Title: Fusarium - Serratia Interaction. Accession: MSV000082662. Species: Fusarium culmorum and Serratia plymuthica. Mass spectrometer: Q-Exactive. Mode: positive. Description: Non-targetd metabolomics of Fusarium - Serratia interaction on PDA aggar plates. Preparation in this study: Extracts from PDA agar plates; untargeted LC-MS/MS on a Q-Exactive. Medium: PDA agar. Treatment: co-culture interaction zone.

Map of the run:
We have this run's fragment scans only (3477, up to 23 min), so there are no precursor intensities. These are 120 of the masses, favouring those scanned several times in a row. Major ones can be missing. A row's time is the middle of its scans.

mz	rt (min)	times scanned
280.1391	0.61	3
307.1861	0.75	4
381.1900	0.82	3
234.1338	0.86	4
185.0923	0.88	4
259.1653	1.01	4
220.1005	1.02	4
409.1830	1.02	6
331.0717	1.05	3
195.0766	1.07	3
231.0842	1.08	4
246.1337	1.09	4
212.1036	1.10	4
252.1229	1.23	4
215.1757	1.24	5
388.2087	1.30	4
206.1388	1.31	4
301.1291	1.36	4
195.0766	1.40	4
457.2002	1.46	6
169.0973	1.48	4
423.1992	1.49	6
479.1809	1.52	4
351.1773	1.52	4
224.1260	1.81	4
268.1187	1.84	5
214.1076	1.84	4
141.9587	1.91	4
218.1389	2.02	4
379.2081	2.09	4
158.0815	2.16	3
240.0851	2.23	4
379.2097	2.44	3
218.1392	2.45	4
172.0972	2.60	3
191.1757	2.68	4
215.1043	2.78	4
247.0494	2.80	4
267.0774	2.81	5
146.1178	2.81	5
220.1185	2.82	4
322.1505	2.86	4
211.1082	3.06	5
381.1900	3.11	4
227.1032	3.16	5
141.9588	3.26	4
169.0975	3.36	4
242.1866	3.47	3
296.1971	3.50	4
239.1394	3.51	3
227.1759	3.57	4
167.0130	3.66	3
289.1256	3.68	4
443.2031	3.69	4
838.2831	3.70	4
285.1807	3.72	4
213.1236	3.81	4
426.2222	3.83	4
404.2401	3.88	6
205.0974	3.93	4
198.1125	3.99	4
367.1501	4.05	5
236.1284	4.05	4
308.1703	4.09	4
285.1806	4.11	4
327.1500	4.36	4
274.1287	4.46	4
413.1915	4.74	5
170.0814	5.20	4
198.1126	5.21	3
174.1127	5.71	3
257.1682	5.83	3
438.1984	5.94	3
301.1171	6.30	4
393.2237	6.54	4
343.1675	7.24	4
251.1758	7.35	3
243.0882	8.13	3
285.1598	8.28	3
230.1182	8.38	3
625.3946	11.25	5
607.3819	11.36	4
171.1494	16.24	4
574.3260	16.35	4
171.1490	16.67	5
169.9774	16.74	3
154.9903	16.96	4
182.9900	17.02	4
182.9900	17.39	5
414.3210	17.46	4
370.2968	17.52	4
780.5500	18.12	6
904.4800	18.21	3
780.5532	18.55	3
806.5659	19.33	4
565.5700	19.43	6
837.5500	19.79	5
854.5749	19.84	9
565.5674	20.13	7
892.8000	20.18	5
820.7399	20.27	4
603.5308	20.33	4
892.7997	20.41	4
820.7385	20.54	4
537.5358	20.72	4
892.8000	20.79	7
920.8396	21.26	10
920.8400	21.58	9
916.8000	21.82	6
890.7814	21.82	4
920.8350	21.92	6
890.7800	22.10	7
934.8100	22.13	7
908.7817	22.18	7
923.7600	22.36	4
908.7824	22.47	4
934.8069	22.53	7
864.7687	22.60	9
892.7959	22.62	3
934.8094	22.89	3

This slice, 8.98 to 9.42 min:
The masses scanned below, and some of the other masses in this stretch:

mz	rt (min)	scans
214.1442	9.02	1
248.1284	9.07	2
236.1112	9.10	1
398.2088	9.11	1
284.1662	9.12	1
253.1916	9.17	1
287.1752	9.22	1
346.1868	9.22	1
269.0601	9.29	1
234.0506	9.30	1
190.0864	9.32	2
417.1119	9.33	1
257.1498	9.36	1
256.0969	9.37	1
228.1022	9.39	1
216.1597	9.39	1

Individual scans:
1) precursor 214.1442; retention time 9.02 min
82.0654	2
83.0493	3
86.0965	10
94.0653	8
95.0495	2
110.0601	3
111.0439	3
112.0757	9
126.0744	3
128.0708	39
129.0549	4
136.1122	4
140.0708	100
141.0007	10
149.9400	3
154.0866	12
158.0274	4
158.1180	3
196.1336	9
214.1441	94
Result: Ion formula C11H20NO3+; adduct and structure open.
Annotated peaks: 86.0965 = C5H12N+; 94.0653 = C6H8N+; 112.0757 = C6H10NO+; 128.0708 = C6H10NO2+ loss of C5H10O; 140.0708 = C7H10NO2+ loss of C4H10O; 154.0866 = C8H12NO2+ loss of C3H8O; 196.1336 = C11H18NO2+ loss of H2O; 214.1441 = C11H20NO3+ (precursor)

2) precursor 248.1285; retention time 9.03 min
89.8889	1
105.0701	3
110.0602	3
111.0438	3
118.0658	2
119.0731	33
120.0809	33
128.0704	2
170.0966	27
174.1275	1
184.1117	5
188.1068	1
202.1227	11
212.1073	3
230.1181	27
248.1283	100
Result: Ion formula C14H18NO3+; adduct and structure open.
Annotated peaks: 105.0701 = C8H9+; 110.0602 = C6H8NO+; 111.0438 = C6H7O2+; 118.0658 = C8H8N+; 119.0731 = C8H9N+•; 120.0809 = C8H10N+; 128.0704 = C6H10NO2+; 170.0966 = C12H12N+ loss of C2H6O3; 174.1275 = C12H16N+ loss of C2H2O3; 184.1117 = C13H14N+ loss of CH2O2 + H2O; 188.1068 = C12H14NO+ loss of C2H4O2; 202.1227 = C13H16NO+ loss of CH2O2; 212.1073 = C14H14NO+ loss of 2 H2O; 230.1181 = C14H16NO2+ loss of H2O; 248.1283 = C14H18NO3+ (precursor)

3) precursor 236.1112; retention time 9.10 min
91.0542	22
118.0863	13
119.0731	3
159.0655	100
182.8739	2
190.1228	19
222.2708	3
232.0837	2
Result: Likely triacetin, CC(=O)OCC(COC(C)=O)OC(C)=O (C9H14O6, [M+NH4]+).
Annotated peaks: 91.0542 = C7H7+; 159.0655 = C7H11O4+ loss of C2H7NO2
Ranked candidates for C9H14O6 [M+NH4]+: triacetin, CC(=O)OCC(COC(C)=O)OC(C)=O 0.85; 1,1-diacetyloxypropan-2-yl acetate, CC(=O)OC(C)C(OC(C)=O)OC(C)=O 0.04; not listed 0.11

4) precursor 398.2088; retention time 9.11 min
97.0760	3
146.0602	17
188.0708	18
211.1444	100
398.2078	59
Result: Likely formula C22H27N3O4 ([M+H]+, ion C22H28N3O4+).
Annotated peaks: 146.0602 = C9H8NO+; 188.0708 = C11H10NO2+; 211.1444 = C11H19N2O2+; 398.2078 = C22H28N3O4+ (precursor)

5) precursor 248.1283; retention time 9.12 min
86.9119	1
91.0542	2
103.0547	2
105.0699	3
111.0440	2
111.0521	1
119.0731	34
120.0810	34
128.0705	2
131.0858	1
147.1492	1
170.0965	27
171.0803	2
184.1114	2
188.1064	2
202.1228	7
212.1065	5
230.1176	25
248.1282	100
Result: Ion formula C14H18NO3+; adduct and structure open.
Annotated peaks: 91.0542 = C7H7+; 103.0547 = C8H7+; 105.0699 = C8H9+; 111.0440 = C6H7O2+; 119.0731 = C8H9N+•; 120.0810 = C8H10N+; 128.0705 = C6H10NO2+; 170.0965 = C12H12N+ loss of C2H6O3; 171.0803 = C12H11O+ loss of C2H7NO2; 184.1114 = C13H14N+ loss of CH2O2 + H2O; 188.1064 = C12H14NO+ loss of C2H4O2; 202.1228 = C13H16NO+ loss of CH2O2; 212.1065 = C14H14NO+ loss of 2 H2O; 230.1176 = C14H16NO2+ loss of H2O; 248.1282 = C14H18NO3+ (precursor)

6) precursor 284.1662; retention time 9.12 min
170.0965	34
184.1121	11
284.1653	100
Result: Ion formula probably C18H22NO2+.
Annotated peaks: 170.0965 = C12H12N+; 184.1121 = C13H14N+; 284.1653 = C18H22NO2+ (precursor)

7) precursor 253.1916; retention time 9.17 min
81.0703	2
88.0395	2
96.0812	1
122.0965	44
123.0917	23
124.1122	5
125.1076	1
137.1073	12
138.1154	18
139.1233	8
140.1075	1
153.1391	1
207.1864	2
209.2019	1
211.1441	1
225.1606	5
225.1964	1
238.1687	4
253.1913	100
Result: Likely formula C14H24N2O2 ([M+H]+, ion C14H25N2O2+). Likely class: Carboxylic acids and derivatives.
Annotated peaks: 88.0395 = C3H6NO2+; 122.0965 = C8H12N+; 123.0917 = C7H11N2+; 124.1122 = C8H14N+; 137.1073 = C8H13N2+; 139.1233 = C8H15N2+; 207.1864 = C13H23N2+ loss of CH2O2; 225.1606 = C12H21N2O2+ loss of C2H4; 253.1913 = C14H25N2O2+ (precursor)

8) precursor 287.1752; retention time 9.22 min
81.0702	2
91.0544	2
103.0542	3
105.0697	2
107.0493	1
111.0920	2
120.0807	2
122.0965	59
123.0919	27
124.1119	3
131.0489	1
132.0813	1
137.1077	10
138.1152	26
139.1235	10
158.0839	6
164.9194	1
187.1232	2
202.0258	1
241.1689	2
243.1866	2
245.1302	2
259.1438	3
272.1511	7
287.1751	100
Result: Likely formula C17H22N2O2 ([M+H]+, ion C17H23N2O2+).
Annotated peaks: 103.0542 = C8H7+; 111.0920 = C6H11N2+; 122.0965 = C8H12N+; 123.0919 = C7H11N2+; 124.1119 = C8H14N+; 137.1077 = C8H13N2+; 139.1235 = C8H15N2+; 158.0839 = C10H10N2+•; 259.1438 = C15H19N2O2+ loss of C2H4; 272.1511 = C16H20N2O2+•; 287.1751 = C17H23N2O2+ (precursor)

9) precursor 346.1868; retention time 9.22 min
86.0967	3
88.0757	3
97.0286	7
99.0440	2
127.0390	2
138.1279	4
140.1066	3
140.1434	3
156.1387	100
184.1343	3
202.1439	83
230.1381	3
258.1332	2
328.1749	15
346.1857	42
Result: Ion formula probably C16H28NO7+.
Annotated peaks: 97.0286 = C5H5O2+; 156.1387 = C9H18NO+; 202.1439 = C10H20NO3+; 328.1749 = C16H26NO6+ loss of H2O; 346.1857 = C16H28NO7+ (precursor)

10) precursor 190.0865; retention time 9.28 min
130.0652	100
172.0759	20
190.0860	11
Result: Likely formula C11H11NO2 ([M+H]+, ion C11H12NO2+). Likely class: Indoles and derivatives.
Annotated peaks: 130.0652 = C9H8N+ loss of C2H4O2; 172.0759 = C11H10NO+ loss of H2O; 190.0860 = C11H12NO2+ (precursor)
Ranked candidates for C11H11NO2 [M+H]+: Indole-3-propionic acid, O=C(O)CCc1c[nH]c2ccccc12 0.28; not listed 0.72

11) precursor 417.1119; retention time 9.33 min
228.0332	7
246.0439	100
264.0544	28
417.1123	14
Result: Tentative formulas, best first: C20H21N2O6S+ 0.47.

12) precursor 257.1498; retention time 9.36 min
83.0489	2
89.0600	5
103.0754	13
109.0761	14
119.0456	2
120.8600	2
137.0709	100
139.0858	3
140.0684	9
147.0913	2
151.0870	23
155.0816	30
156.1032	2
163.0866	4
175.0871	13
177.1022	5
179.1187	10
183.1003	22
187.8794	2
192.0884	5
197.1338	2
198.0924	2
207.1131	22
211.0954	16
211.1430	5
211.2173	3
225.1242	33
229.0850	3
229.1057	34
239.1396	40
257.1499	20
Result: Likely formula C12H20N2O4 ([M+H]+, ion C12H21N2O4+).
Annotated peaks: 89.0600 = C4H9O2+; 103.0754 = C5H11O2+; 109.0761 = C6H9N2+; 137.0709 = C7H9N2O+; 151.0870 = C8H11N2O+; 155.0816 = C7H11N2O2+; 175.0871 = C10H11N2O+; 177.1022 = C10H13N2O+; 179.1187 = C10H15N2O+ loss of C2H6O3; 207.1131 = C11H15N2O2+; 225.1242 = C11H17N2O3+ loss of CH4O; 239.1396 = C12H19N2O3+ loss of H2O; 257.1499 = C12H21N2O4+ (precursor)

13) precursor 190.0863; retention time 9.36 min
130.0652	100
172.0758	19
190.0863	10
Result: Likely formula C11H11NO2 ([M+H]+, ion C11H12NO2+).
Annotated peaks: 130.0652 = C9H8N+ loss of C2H4O2; 172.0758 = C11H10NO+ loss of H2O; 190.0863 = C11H12NO2+ (precursor)

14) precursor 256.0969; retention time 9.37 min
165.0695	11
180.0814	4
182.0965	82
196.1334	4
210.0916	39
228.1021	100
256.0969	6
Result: Likely formula C15H13NO3 ([M+H]+, ion C15H14NO3+).
Annotated peaks: 165.0695 = C13H9+ loss of C2H5NO3; 180.0814 = C13H10N+ loss of C2H4O3; 182.0965 = C13H12N+ loss of C2H2O3; 210.0916 = C14H12NO+ loss of CH2O2; 228.1021 = C14H14NO2+ loss of CO; 256.0969 = C15H14NO3+ (precursor)
Ranked candidates for C15H13NO3 [M+H]+: O=Cc1ccc2n1C(Cc1ccccc1)C(=O)OC2 0.31; not listed 0.69

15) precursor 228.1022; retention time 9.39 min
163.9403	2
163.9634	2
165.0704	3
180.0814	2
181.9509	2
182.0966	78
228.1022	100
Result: Ion formula C14H14NO2+; adduct and structure open.
Annotated peaks: 165.0704 = C13H9+ loss of CH5NO2; 182.0966 = C13H12N+ loss of CH2O2; 228.1022 = C14H14NO2+ (precursor)

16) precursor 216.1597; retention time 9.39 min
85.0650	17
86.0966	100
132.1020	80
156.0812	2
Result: Likely formula C11H21NO3 ([M+H]+, ion C11H22NO3+). Likely class: Carboxylic acids and derivatives.
Annotated peaks: 85.0650 = C5H9O+; 86.0966 = C5H12N+; 132.1020 = C6H14NO2+ loss of C5H8O
Ranked candidates for C11H21NO3 [M+H]+: 4-methyl-2-(3-methylbutanoylamino)pentanoic acid, CC(C)CC(=O)NC(CC(C)C)C(=O)O (in silico) 0.05; 4-methyl-2-(2-methylbutanoylamino)pentanoic acid, CCC(C)C(=O)NC(CC(C)C)C(=O)O 0.05; not listed 0.90

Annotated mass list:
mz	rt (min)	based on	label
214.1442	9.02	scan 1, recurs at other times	C11H20NO3+ (perhaps background, or a peak's tail)
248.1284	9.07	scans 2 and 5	C14H18NO3+
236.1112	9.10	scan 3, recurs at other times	likely triacetin, C9H14O6 [M+NH4]+ (perhaps background, or a peak's tail)
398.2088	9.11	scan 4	probably C22H27N3O4 [M+H]+
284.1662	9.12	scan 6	tentatively C18H22NO2+
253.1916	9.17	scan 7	probably C14H24N2O2 [M+H]+
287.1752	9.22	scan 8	probably C17H22N2O2 [M+H]+
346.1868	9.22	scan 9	tentatively C16H28NO7+
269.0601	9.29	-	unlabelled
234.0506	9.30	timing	probably [M+2Na-H]+ of the molecule that gives 190.0864 (C11H11NO2)
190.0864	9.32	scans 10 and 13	probably C11H11NO2 [M+H]+
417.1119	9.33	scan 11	unlabelled
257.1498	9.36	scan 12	probably C12H20N2O4 [M+H]+
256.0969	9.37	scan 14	probably C15H13NO3 [M+H]+
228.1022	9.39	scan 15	C14H14NO2+
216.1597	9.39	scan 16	probably C11H21NO3 [M+H]+

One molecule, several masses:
- At 9.32 min, 2 masses probably come from one molecule, C11H11NO2: 190.0864 [M+H]+ and 234.0506 [M+2Na-H]+.